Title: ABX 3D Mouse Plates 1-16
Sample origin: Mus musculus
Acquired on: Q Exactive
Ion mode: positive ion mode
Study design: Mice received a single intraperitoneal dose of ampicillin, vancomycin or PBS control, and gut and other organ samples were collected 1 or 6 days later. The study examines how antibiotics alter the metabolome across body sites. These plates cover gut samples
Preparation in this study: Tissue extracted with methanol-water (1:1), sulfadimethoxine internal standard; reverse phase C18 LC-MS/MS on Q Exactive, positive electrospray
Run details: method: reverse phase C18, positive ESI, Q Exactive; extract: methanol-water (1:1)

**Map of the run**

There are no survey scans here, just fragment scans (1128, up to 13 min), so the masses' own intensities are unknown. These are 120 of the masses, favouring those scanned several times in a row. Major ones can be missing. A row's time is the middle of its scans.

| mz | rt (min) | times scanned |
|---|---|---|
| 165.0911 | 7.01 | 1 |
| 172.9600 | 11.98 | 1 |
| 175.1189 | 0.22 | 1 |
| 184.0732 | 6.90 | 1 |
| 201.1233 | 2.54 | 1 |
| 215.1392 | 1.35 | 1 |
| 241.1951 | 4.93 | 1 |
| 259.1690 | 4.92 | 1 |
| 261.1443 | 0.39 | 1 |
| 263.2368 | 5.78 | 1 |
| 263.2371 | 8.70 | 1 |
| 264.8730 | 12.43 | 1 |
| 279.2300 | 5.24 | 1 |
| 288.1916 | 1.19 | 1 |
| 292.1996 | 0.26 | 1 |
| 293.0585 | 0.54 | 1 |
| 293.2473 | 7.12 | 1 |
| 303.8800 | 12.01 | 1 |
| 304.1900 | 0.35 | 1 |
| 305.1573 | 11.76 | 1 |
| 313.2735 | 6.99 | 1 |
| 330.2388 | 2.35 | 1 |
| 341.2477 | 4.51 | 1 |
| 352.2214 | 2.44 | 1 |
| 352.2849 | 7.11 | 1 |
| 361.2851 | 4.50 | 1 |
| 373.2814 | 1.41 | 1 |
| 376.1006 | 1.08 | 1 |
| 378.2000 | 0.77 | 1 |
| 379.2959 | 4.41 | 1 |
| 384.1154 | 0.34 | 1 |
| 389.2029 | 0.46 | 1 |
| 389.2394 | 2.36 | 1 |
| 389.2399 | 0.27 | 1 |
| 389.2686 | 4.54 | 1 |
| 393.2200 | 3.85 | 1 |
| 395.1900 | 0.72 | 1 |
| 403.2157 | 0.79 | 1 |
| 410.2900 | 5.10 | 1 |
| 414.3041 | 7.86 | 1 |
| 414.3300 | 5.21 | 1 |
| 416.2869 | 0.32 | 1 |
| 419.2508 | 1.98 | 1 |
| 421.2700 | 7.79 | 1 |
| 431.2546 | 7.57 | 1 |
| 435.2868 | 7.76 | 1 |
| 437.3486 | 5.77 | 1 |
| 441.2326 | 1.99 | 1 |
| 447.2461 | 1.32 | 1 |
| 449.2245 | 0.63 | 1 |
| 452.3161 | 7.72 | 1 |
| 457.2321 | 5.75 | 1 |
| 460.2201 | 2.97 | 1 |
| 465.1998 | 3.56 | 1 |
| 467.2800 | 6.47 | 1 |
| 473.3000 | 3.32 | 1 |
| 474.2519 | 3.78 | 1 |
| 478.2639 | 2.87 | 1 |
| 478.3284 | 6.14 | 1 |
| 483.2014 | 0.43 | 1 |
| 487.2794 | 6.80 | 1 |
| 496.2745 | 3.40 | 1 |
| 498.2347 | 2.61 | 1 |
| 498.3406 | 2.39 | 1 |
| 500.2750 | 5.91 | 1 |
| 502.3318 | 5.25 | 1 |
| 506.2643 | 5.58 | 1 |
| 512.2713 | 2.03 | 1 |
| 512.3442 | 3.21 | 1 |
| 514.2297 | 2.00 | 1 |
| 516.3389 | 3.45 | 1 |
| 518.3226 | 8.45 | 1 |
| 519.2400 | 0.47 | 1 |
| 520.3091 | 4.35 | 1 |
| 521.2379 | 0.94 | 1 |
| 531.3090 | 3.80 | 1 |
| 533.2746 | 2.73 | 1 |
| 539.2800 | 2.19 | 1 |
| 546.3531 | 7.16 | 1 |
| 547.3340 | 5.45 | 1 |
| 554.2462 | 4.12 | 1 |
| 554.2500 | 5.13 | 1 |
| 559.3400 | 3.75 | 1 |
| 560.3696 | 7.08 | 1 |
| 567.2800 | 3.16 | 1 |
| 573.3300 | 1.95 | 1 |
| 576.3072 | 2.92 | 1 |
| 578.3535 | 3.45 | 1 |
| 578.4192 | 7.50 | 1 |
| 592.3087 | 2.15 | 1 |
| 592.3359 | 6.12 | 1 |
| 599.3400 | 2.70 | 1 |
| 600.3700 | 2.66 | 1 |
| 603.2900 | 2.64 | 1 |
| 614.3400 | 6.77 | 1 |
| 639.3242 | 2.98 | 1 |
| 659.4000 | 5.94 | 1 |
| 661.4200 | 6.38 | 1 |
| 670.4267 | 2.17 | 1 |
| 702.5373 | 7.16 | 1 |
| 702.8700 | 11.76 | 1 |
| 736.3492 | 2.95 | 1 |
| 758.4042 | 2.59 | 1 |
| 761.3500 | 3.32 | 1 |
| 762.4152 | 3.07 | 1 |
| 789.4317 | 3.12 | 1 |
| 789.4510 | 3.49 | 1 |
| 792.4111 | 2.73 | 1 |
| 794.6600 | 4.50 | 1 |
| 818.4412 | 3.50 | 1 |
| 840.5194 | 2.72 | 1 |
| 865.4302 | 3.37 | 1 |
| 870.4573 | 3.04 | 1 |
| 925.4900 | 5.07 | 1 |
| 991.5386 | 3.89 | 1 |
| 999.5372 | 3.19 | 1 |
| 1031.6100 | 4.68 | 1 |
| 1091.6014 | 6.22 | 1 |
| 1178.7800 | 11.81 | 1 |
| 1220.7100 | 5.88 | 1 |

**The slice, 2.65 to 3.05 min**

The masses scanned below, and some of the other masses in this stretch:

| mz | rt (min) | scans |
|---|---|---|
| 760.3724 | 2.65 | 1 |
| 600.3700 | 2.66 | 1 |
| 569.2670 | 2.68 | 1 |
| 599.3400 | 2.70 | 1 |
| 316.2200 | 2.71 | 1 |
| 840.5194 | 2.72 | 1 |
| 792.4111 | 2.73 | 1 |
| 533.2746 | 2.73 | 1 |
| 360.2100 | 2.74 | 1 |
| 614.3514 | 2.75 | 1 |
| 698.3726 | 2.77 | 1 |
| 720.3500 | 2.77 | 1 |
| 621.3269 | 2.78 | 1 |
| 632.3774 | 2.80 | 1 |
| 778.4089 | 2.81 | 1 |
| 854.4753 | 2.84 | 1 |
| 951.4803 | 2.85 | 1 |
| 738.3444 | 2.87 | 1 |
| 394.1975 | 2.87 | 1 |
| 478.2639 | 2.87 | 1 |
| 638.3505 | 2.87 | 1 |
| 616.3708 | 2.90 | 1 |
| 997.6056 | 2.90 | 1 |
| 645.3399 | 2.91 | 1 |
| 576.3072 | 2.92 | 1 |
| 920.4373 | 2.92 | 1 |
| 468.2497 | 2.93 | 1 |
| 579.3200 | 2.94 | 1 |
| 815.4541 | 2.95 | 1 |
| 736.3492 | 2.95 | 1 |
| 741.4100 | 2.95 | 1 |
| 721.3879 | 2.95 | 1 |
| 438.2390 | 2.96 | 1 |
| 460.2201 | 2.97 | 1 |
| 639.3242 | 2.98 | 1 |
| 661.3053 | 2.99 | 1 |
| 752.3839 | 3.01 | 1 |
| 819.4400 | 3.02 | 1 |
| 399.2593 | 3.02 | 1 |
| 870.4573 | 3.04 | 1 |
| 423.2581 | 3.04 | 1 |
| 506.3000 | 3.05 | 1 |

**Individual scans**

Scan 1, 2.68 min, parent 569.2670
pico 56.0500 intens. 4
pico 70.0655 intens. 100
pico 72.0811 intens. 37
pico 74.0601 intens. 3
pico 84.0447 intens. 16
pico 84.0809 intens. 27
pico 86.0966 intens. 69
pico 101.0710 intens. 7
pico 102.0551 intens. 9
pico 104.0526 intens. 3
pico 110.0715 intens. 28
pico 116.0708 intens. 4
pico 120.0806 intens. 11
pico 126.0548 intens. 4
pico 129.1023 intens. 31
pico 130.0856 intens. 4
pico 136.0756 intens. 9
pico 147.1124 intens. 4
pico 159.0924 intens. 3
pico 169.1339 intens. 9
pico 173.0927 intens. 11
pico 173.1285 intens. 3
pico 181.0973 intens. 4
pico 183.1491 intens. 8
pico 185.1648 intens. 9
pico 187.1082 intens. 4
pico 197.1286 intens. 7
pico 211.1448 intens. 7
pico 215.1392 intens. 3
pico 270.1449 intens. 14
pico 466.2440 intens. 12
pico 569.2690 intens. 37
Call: C26H38N6NaO7+; most likely C26H38N6O7 as [M+Na]+. No structure assigned. This ion alone may not settle the call.
Assigned peaks: 56.0500 C3H6N+; 70.0655 C4H8N+; 72.0811 C4H10N+; 84.0447 C4H6NO+; 84.0809 C5H10N+; 86.0966 C5H12N+; 101.0710 C4H9N2O+; 102.0551 C4H8NO2+; 110.0715 C5H8N3+; 120.0806 C8H10N+; 130.0856 C6H12NO2+; 136.0756 C8H10NO+; 169.1339 C9H17N2O+; 173.0927 C7H13N2O3+; 181.0973 C9H13N2O2+; 183.1491 C10H19N2O+; 185.1648 C10H21N2O+; 197.1286 C10H17N2O2+; 211.1448 C11H19N2O2+; 270.1449 C12H20N3O4+; 569.2690 C26H38N6NaO7+ precursor

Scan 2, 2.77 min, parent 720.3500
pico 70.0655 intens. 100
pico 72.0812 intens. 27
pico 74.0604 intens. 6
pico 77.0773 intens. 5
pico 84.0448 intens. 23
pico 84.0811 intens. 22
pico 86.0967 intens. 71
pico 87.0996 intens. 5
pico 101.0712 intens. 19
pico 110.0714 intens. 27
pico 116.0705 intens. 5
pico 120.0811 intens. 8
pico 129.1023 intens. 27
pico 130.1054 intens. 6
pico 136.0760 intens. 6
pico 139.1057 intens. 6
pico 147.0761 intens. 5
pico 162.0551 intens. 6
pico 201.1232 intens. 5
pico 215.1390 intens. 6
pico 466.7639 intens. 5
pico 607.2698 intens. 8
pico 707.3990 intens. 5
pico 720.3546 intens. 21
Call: Ion formula probably C40H46N7O6+. This ion alone may not settle the call.
Assigned peaks: 70.0655 C4H8N+; 72.0812 C4H10N+; 74.0604 C3H8NO+; 84.0448 C4H6NO+; 84.0811 C5H10N+; 86.0967 C5H12N+; 101.0712 C4H9N2O+; 110.0714 C5H8N3+; 116.0705 C5H10NO2+; 120.0811 C8H10N+; 136.0760 C8H10NO+; 147.0761 C5H11N2O3+; 162.0551 C9H8NO2+; 201.1232 C9H17N2O3+; 215.1390 C10H19N2O3+; 607.2698 C39H35N4O3+; 720.3546 C40H46N7O6+ precursor

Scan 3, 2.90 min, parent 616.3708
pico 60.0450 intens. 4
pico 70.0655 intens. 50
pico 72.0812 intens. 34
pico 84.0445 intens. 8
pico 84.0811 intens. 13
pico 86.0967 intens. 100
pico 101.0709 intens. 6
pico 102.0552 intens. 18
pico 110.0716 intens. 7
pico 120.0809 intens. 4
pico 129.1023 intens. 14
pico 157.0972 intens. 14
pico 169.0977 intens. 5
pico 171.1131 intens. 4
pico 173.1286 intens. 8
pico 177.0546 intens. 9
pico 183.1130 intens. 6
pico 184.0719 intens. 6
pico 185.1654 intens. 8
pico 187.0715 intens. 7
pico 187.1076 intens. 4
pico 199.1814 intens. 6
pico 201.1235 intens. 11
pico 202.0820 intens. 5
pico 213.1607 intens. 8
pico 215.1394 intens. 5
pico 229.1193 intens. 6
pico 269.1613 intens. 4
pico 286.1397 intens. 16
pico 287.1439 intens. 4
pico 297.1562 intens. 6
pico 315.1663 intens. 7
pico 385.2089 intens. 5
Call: Fragments with one fitting formula: 173.1286 C8H17N2O2+, 157.0972 C7H13N2O2+, 110.0716 C5H8N3+, 102.0552 C4H8NO2+, 101.0709 C4H9N2O+, 86.0967 C5H12N+, 84.0811 C5H10N+, 84.0445 C4H6NO+, 72.0812 C4H10N+, 70.0655 C4H8N+. Ranked ion formulas (unconfirmed): C32H50N5O7+, score 0.19.

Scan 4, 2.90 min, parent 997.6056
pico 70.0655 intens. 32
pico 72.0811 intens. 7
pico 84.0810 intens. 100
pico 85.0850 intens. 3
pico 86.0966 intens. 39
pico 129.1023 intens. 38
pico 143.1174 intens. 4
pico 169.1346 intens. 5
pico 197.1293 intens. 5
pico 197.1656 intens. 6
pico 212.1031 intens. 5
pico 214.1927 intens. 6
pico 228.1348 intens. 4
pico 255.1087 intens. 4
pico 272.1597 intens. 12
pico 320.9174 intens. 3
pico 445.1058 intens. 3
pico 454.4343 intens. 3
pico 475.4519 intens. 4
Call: Ion formula probably C45H81N12O13+.
Assigned peaks: 70.0655 C4H8N+; 72.0811 C4H10N+; 84.0810 C5H10N+; 86.0966 C5H12N+; 143.1174 C7H15N2O+; 169.1346 C9H17N2O+; 197.1293 C10H17N2O2+; 197.1656 C11H21N2O+; 212.1031 C9H14N3O3+; 228.1348 C10H18N3O3+

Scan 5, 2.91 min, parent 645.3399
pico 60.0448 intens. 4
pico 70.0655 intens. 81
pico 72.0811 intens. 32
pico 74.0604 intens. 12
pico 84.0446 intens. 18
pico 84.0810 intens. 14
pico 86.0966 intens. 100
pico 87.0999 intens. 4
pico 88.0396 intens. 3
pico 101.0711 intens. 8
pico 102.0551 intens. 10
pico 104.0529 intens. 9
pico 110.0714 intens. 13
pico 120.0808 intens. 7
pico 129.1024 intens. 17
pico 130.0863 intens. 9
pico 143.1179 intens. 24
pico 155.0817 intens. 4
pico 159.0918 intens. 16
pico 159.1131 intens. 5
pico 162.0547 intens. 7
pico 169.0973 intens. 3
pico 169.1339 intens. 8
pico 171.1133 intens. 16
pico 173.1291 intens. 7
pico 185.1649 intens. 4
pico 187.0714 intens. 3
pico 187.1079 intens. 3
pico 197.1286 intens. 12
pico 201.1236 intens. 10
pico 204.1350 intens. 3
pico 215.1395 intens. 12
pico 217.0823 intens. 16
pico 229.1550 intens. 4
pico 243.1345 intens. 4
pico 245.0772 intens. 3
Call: Fragments with one fitting formula: 173.1291 C8H17N2O2+, 171.1133 C8H15N2O2+, 169.1339 C9H17N2O+, 159.0918 C10H11N2+, 143.1179 C7H15N2O+, 130.0863 C6H12NO2+, 120.0808 C8H10N+, 110.0714 C5H8N3+, 102.0551 C4H8NO2+, 101.0711 C4H9N2O+, 86.0966 C5H12N+, 84.0810 C5H10N+, 84.0446 C4H6NO+, 74.0604 C3H8NO+, 72.0811 C4H10N+, 70.0655 C4H8N+.

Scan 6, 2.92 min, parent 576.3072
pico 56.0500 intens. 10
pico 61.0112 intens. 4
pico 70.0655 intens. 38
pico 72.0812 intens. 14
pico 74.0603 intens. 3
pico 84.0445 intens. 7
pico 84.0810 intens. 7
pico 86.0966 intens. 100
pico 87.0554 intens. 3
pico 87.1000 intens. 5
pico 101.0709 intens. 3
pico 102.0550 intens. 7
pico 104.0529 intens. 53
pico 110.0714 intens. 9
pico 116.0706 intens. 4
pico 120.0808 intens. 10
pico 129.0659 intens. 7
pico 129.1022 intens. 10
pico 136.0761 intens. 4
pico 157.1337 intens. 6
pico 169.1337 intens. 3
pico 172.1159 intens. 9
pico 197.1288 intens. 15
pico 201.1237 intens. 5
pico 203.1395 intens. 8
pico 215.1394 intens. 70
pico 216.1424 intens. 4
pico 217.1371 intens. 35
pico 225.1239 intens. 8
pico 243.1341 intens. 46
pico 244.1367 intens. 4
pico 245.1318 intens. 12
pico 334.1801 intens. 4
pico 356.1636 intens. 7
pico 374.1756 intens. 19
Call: Ion formula probably C25H46N5O8S+.
Assigned peaks: 56.0500 C3H6N+; 70.0655 C4H8N+; 72.0812 C4H10N+; 84.0445 C4H6NO+; 84.0810 C5H10N+; 86.0966 C5H12N+; 102.0550 C4H8NO2+; 104.0529 C4H10NS+; 110.0714 C5H8N3+; 120.0808 C8H10N+; 129.0659 C5H9N2O2+; 136.0761 C8H10NO+; 157.1337 C8H17N2O+; 172.1159 C9H18NS+; 197.1288 C10H17N2O2+; 201.1237 C9H17N2O3+; 203.1395 C9H19N2O3+; 215.1394 C10H19N2O3+; 217.1371 C10H21N2OS+; 225.1239 C11H17N2O3+; 243.1341 C11H19N2O4+; 356.1636 C16H26N3O4S+; 374.1756 C16H28N3O5S+

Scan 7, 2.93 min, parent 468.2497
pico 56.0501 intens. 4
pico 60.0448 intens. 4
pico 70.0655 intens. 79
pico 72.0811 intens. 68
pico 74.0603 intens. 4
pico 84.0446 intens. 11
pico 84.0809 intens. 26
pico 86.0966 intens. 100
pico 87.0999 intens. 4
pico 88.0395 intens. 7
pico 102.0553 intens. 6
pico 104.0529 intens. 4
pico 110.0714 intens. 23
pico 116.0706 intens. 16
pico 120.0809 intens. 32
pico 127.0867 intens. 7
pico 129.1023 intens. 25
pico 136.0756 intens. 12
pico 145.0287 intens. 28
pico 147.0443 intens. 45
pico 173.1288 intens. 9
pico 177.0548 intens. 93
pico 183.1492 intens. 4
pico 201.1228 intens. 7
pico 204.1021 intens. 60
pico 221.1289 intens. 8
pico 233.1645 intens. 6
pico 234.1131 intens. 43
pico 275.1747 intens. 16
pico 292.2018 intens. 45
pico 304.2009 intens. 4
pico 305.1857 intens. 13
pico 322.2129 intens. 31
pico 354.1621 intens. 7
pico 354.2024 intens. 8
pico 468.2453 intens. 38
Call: [M+H]+ of C26H33N3O5; a weak lead is COc1cc(C=CC(=O)N(CCCCN)CCCNC(=O)C=Cc2ccc(O)cc2)ccc1O or something close to it. Class: Cinnamic acids and derivatives.
Chance of each structure for C26H33N3O5 [M+H]+: COc1cc(C=CC(=O)N(CCCCN)CCCNC(=O)C=Cc2ccc(O)cc2)ccc1O (9%); COc1cc(C=CC(=O)NCCCCNCCCNC(=O)C=Cc2ccc(O)cc2)ccc1O (7%); COc1cc(C=CC(=O)NCCCN(CCCCN)C(=O)C=Cc2ccc(O)cc2)ccc1O (6%); COc1cc(C=CC(=O)NCCCNCCCCNC(=O)C=Cc2ccc(O)cc2)ccc1O (6%); other (72%)
Assigned peaks: 70.0655 C4H8N+; 72.0811 C4H10N+; 84.0446 C4H6NO+; 84.0809 C5H10N+; 86.0966 C5H12N+; 88.0395 C3H6NO2+; 102.0553 C4H8NO2+; 110.0714 C5H8N3+; 116.0706 C5H10NO2+; 120.0809 C8H10N+; 127.0867 C6H11N2O+; 136.0756 C8H10NO+; 145.0287 C9H5O2+; 147.0443 C9H7O2+; 173.1288 C8H17N2O2+; 177.0548 C10H9O3+; 201.1228 C9H17N2O3+; 204.1021 C12H14NO2+; 221.1289 C12H17N2O2+; 233.1645 C14H21N2O+; 234.1131 C13H16NO3+; 275.1747 C16H23N2O2+ (loss of C10H11NO3); 292.2018 C16H26N3O2+ (loss of C10H8O3); 305.1857 C17H25N2O3+ (loss of C9H9NO2); 322.2129 C17H28N3O3+ (loss of C9H6O2); 354.2024 C17H28N3O5+ (loss of C9H6); 468.2453 C26H34N3O5+ precursor

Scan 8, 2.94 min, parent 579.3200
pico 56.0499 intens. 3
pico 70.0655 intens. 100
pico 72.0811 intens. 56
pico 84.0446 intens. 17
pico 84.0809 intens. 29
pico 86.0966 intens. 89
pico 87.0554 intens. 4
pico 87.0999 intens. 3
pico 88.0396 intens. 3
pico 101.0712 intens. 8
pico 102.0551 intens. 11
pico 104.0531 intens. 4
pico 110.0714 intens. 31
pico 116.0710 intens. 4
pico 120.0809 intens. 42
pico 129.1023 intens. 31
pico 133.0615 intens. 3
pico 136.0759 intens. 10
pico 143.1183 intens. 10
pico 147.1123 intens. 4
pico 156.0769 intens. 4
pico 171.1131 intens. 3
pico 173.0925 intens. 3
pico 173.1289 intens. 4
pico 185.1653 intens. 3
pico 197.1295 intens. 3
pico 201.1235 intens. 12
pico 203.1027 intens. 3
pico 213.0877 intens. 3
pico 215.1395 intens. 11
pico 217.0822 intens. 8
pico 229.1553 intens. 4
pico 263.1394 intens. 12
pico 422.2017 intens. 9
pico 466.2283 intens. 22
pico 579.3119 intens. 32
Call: Fragments with one fitting formula: 143.1183 C7H15N2O+, 136.0759 C8H10NO+, 120.0809 C8H10N+, 110.0714 C5H8N3+, 102.0551 C4H8NO2+, 101.0712 C4H9N2O+, 86.0966 C5H12N+, 84.0809 C5H10N+, 84.0446 C4H6NO+, 72.0811 C4H10N+, 70.0655 C4H8N+.

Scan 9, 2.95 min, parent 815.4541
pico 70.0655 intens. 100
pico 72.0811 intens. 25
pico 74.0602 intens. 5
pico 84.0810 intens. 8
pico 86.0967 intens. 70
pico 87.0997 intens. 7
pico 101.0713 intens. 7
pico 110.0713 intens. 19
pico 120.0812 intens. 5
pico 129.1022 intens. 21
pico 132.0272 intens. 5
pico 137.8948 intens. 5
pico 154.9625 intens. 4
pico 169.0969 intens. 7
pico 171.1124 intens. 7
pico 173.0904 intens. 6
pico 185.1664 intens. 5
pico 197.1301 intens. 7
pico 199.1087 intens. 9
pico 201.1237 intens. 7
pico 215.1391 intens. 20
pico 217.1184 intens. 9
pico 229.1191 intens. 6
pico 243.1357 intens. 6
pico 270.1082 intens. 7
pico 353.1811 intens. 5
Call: Fragments with one fitting formula: 110.0713 C5H8N3+, 101.0713 C4H9N2O+, 86.0967 C5H12N+, 84.0810 C5H10N+, 72.0811 C4H10N+, 70.0655 C4H8N+.

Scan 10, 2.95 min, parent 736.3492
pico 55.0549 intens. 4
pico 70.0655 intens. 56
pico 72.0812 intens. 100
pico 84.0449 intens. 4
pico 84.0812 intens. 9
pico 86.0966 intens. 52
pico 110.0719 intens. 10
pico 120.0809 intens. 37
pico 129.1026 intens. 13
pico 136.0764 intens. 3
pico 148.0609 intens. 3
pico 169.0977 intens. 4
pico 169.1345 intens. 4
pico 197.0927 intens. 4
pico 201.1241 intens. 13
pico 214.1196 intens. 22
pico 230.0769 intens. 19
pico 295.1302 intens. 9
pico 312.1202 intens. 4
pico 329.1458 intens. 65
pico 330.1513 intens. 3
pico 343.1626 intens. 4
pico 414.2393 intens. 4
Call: C33H50N7O12+; most likely C33H49N7O12 as [M+H]+. No structure assigned.
Chance of each structure for C33H49N7O12 [M+H]+: CCC(C)C(NC(=O)C(CC(=O)O)NC(=O)C(CC(N)=O)NC(=O)C(N)C(C)C)C(=O)NC(Cc1ccccc1)C(=O)NC(CCC(=O)O)C(=O)O (in silico) (10%); other (90%)
Assigned peaks: 55.0549 C4H7+; 70.0655 C4H8N+; 72.0812 C4H10N+; 84.0812 C5H10N+; 86.0966 C5H12N+; 110.0719 C5H8N3+; 120.0809 C8H10N+; 197.0927 C9H13N2O3+; 201.1241 C9H17N2O3+; 214.1196 C9H16N3O3+; 230.0769 C8H12N3O5+; 343.1626 C14H23N4O6+; 414.2393 C23H32N3O4+

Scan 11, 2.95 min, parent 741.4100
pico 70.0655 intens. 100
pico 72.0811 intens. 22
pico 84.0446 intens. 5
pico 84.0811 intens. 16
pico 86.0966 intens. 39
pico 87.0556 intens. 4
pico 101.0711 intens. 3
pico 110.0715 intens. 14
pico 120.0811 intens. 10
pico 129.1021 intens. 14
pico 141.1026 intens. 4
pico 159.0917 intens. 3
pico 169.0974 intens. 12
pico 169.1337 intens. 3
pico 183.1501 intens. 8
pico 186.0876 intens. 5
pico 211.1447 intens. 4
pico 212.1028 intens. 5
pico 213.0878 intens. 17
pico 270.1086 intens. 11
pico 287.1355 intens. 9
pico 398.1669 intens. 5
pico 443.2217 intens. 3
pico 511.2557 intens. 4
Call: Fragments with one fitting formula: 169.0974 C8H13N2O2+, 120.0811 C8H10N+, 110.0715 C5H8N3+, 86.0966 C5H12N+, 84.0811 C5H10N+, 72.0811 C4H10N+, 70.0655 C4H8N+. Ranked ion formulas (unconfirmed): C36H61N4O10S+, score 0.14.

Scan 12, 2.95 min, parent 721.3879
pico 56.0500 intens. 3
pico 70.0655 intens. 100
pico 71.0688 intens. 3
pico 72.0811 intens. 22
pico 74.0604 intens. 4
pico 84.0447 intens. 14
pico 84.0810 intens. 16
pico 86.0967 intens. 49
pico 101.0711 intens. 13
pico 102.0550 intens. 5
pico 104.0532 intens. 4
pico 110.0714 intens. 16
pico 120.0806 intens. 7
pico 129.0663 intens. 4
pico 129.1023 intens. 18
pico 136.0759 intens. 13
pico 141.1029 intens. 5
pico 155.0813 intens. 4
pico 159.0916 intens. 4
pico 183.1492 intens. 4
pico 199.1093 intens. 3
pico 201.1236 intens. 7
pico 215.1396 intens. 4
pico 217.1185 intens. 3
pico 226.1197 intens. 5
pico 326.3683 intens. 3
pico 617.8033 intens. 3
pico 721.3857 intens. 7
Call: Ion formula probably C33H53N8O10+. This ion alone may not settle the call.
Assigned peaks: 70.0655 C4H8N+; 72.0811 C4H10N+; 84.0447 C4H6NO+; 84.0810 C5H10N+; 86.0967 C5H12N+; 101.0711 C4H9N2O+; 102.0550 C4H8NO2+; 110.0714 C5H8N3+; 120.0806 C8H10N+; 136.0759 C8H10NO+; 141.1029 C7H13N2O+; 159.0916 C10H11N2+; 183.1492 C10H19N2O+; 201.1236 C9H17N2O3+; 226.1197 C10H16N3O3+; 721.3857 C33H53N8O10+ precursor

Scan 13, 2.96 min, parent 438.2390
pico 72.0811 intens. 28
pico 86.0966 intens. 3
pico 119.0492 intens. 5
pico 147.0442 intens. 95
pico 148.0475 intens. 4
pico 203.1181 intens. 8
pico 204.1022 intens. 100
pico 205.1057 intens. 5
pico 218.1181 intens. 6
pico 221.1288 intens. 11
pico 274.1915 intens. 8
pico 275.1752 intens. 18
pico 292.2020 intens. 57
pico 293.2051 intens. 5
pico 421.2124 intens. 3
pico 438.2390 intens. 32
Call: [M+H]+ of Dicoumaroyl Spermidine (C25H31N3O4); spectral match. O=C(C=Cc1ccc(O)cc1)NCCCCNCCCNC(=O)C=Cc1ccc(O)cc1. (Benzenoids / Benzene and substituted derivatives).
Assigned peaks: 72.0811 C4H10N+; 119.0492 C8H7O+ (piece *C=Cc1ccc(O)cc1); 147.0442 C9H7O2+ coumaroyl acylium; 203.1181 C12H15N2O+; 204.1022 C12H14NO2+ (piece *CCCNC(=O)C=Cc1ccc(O)cc1); 221.1288 C12H17N2O2+ (piece *NCCCNC(=O)C=Cc1ccc(O)cc1); 274.1915 C16H24N3O+ (loss of C9H8O3); 275.1752 C16H23N2O2+ (loss of C9H9NO2); 292.2020 C16H26N3O2+ (loss of C9H6O2); 421.2124 C25H29N2O4+ (loss of NH3); 438.2390 C25H32N3O4+ precursor

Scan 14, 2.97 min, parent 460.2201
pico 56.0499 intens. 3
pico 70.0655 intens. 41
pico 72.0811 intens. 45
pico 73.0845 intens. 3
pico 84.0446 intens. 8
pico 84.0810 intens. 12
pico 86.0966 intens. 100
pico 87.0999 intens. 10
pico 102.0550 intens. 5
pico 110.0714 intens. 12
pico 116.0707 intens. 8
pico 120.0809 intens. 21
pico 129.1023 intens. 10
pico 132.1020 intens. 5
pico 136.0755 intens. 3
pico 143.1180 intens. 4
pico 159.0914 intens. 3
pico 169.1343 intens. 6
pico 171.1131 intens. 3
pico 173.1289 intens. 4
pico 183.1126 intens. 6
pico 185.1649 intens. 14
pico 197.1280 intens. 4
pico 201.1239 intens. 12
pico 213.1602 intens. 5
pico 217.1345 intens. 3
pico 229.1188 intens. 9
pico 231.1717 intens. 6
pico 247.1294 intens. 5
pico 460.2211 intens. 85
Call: Comes out with scan 13, and the two masses fit one molecule, C25H31N3O4, as [M+H]+ there and [M+Na]+ here. From this scan alone: Ion formula probably C22H30N5O6+. This ion alone may not settle the call.
Assigned peaks: 70.0655 C4H8N+; 72.0811 C4H10N+; 84.0446 C4H6NO+; 84.0810 C5H10N+; 86.0966 C5H12N+; 102.0550 C4H8NO2+; 110.0714 C5H8N3+; 116.0707 C5H10NO2+; 120.0809 C8H10N+; 132.1020 C6H14NO2+; 143.1180 C7H15N2O+; 169.1343 C9H17N2O+; 183.1126 C9H15N2O2+; 185.1649 C10H21N2O+; 197.1280 C10H17N2O2+; 201.1239 C9H17N2O3+; 213.1602 C11H21N2O2+; 229.1188 C10H17N2O4+; 247.1294 C10H19N2O5+; 460.2211 C22H30N5O6+ precursor

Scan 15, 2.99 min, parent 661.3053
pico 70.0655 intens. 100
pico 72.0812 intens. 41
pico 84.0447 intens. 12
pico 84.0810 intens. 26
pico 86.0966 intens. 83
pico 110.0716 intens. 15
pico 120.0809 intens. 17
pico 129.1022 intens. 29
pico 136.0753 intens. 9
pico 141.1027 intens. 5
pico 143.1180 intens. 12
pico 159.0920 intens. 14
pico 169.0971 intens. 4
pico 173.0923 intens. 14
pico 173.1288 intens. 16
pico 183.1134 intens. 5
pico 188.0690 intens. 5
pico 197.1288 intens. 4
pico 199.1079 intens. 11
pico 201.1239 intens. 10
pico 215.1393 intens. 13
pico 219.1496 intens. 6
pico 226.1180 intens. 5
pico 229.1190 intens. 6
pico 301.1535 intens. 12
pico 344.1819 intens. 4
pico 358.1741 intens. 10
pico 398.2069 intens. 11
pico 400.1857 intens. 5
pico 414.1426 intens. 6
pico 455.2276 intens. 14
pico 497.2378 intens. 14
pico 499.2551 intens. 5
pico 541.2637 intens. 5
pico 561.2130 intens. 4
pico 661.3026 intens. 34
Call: C30H46N4NaO11+; most likely C30H46N4O11 as [M+Na]+. No structure assigned. A better scan would help confirm this.
Chance of each structure for C30H46N4O11 [M+Na]+: CC(C)CC(NC(=O)C(NCC(=O)C(O)C(O)C(O)CO)C(C)O)C(=O)NC(Cc1ccccc1)C(=O)N1CCCC1C(=O)O (in silico) (8%); CC(C)CC(NC(=O)C1CCCN1C(=O)C(NCC(=O)C(O)C(O)C(O)CO)C(C)O)C(=O)NC(Cc1ccccc1)C(=O)O (in silico) (6%); other (86%)
Assigned peaks: 70.0655 C4H8N+; 72.0812 C4H10N+; 84.0447 C4H6NO+; 84.0810 C5H10N+; 86.0966 C5H12N+; 110.0716 C5H8N3+; 120.0809 C8H10N+; 136.0753 C8H10NO+; 141.1027 C7H13N2O+; 143.1180 C7H15N2O+; 159.0920 C10H11N2+; 169.0971 C8H13N2O2+; 173.0923 C7H13N2O3+; 173.1288 C8H17N2O2+; 183.1134 C9H15N2O2+; 188.0690 C9H11NNaO2+; 197.1288 C10H17N2O2+; 199.1079 C9H15N2O3+; 201.1239 C9H17N2O3+; 215.1393 C10H19N2O3+; 219.1496 C13H19N2O+; 229.1190 C10H17N2O4+; 301.1535 C15H22N2NaO3+; 344.1819 C15H26N3O6+; 358.1741 C17H25N3NaO4+; 661.3026 C30H46N4NaO11+ precursor

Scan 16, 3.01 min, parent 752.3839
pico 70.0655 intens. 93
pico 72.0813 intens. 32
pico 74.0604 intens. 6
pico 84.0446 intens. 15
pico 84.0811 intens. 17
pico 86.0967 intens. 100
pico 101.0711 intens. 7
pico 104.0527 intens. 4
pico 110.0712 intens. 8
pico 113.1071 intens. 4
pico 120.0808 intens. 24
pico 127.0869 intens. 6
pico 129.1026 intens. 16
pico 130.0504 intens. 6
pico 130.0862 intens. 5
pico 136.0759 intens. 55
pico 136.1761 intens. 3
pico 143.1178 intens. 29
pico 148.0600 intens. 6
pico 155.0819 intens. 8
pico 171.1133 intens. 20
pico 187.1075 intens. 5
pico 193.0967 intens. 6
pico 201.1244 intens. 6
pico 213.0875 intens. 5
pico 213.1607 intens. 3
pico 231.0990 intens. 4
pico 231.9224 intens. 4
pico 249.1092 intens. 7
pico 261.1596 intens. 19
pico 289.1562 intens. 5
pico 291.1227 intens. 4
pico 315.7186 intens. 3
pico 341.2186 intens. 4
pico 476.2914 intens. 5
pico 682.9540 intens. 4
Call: Fragments with one fitting formula: 171.1133 C8H15N2O2+, 155.0819 C7H11N2O2+, 143.1178 C7H15N2O+, 136.0759 C8H10NO+, 130.0504 C5H8NO3+, 127.0869 C6H11N2O+, 120.0808 C8H10N+, 110.0712 C5H8N3+, 101.0711 C4H9N2O+, 86.0967 C5H12N+, 84.0811 C5H10N+, 84.0446 C4H6NO+, 74.0604 C3H8NO+, 72.0813 C4H10N+, 70.0655 C4H8N+.

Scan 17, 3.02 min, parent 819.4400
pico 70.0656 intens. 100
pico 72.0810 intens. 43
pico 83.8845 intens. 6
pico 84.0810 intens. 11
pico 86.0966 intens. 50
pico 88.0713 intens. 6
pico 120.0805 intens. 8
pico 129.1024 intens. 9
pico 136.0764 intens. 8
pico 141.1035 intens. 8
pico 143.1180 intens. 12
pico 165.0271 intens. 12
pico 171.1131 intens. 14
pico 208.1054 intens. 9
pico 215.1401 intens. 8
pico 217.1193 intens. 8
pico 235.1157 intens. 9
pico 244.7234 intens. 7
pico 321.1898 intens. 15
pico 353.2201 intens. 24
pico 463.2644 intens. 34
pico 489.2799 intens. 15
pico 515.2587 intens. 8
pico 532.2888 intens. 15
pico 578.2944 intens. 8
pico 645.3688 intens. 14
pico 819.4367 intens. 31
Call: Fragments with one fitting formula: 171.1131 C8H15N2O2+, 143.1180 C7H15N2O+, 136.0764 C8H10NO+, 120.0805 C8H10N+, 86.0966 C5H12N+, 84.0810 C5H10N+, 72.0810 C4H10N+, 70.0656 C4H8N+.

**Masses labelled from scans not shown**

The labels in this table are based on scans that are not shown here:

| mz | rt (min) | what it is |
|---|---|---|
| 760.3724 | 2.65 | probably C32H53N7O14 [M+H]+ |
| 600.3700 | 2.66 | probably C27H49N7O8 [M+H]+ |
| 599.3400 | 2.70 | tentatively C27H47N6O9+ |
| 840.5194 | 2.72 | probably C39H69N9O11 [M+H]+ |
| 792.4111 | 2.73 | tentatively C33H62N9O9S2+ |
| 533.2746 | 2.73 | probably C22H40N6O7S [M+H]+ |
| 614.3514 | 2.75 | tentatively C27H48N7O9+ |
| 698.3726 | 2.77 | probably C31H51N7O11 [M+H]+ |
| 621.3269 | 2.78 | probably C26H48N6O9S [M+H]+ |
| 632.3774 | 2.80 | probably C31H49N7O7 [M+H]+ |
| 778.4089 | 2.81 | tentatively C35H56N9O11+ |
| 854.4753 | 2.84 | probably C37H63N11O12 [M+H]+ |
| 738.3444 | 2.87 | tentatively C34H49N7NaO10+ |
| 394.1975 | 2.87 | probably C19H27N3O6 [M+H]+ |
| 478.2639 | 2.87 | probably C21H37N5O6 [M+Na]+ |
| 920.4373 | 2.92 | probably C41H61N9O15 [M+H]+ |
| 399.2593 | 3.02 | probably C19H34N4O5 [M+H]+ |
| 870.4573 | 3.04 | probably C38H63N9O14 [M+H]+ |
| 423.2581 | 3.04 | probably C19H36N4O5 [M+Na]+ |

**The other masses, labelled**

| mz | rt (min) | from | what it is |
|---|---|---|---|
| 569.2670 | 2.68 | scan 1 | probably C26H38N6O7 [M+Na]+ |
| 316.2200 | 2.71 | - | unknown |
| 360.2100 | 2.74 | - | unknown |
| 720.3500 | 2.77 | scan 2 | tentatively C40H46N7O6+ |
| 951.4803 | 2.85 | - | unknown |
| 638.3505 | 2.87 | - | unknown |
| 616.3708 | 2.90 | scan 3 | unknown |
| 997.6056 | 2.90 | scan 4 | tentatively C45H81N12O13+ |
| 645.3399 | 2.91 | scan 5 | unknown |
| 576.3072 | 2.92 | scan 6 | tentatively C25H46N5O8S+ |
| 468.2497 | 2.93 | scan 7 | tentatively COc1cc(C=CC(=O)N(CCCCN)CCCNC(=O)C=Cc2ccc(O)cc2)ccc1O or an isomer, C26H33N3O5 [M+H]+ |
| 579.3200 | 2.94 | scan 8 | unknown |
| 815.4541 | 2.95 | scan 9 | unknown |
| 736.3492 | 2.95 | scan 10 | probably C33H49N7O12 [M+H]+ |
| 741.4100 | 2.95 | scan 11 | unknown |
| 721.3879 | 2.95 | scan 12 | tentatively C33H53N8O10+ |
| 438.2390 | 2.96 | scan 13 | putatively Dicoumaroyl Spermidine, C25H31N3O4 [M+H]+ |
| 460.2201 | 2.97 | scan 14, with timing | tentatively C22H30N5O6+, though it may just be [M+Na]+ of the molecule that gives 438.2390 (putatively Dicoumaroyl Spermidine) |
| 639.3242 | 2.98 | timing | probably [M+H]+ of the molecule that gives 661.3053 (C30H46N4O11) |
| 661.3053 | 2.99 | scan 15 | probably C30H46N4O11 [M+Na]+ |
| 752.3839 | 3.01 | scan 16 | unknown |
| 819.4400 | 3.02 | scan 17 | unknown |
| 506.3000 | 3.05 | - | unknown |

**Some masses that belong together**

- At 2.99 min, 2 masses probably come from one molecule, C30H46N4O11: 661.3053 [M+Na]+ and 639.3242 [M+H]+.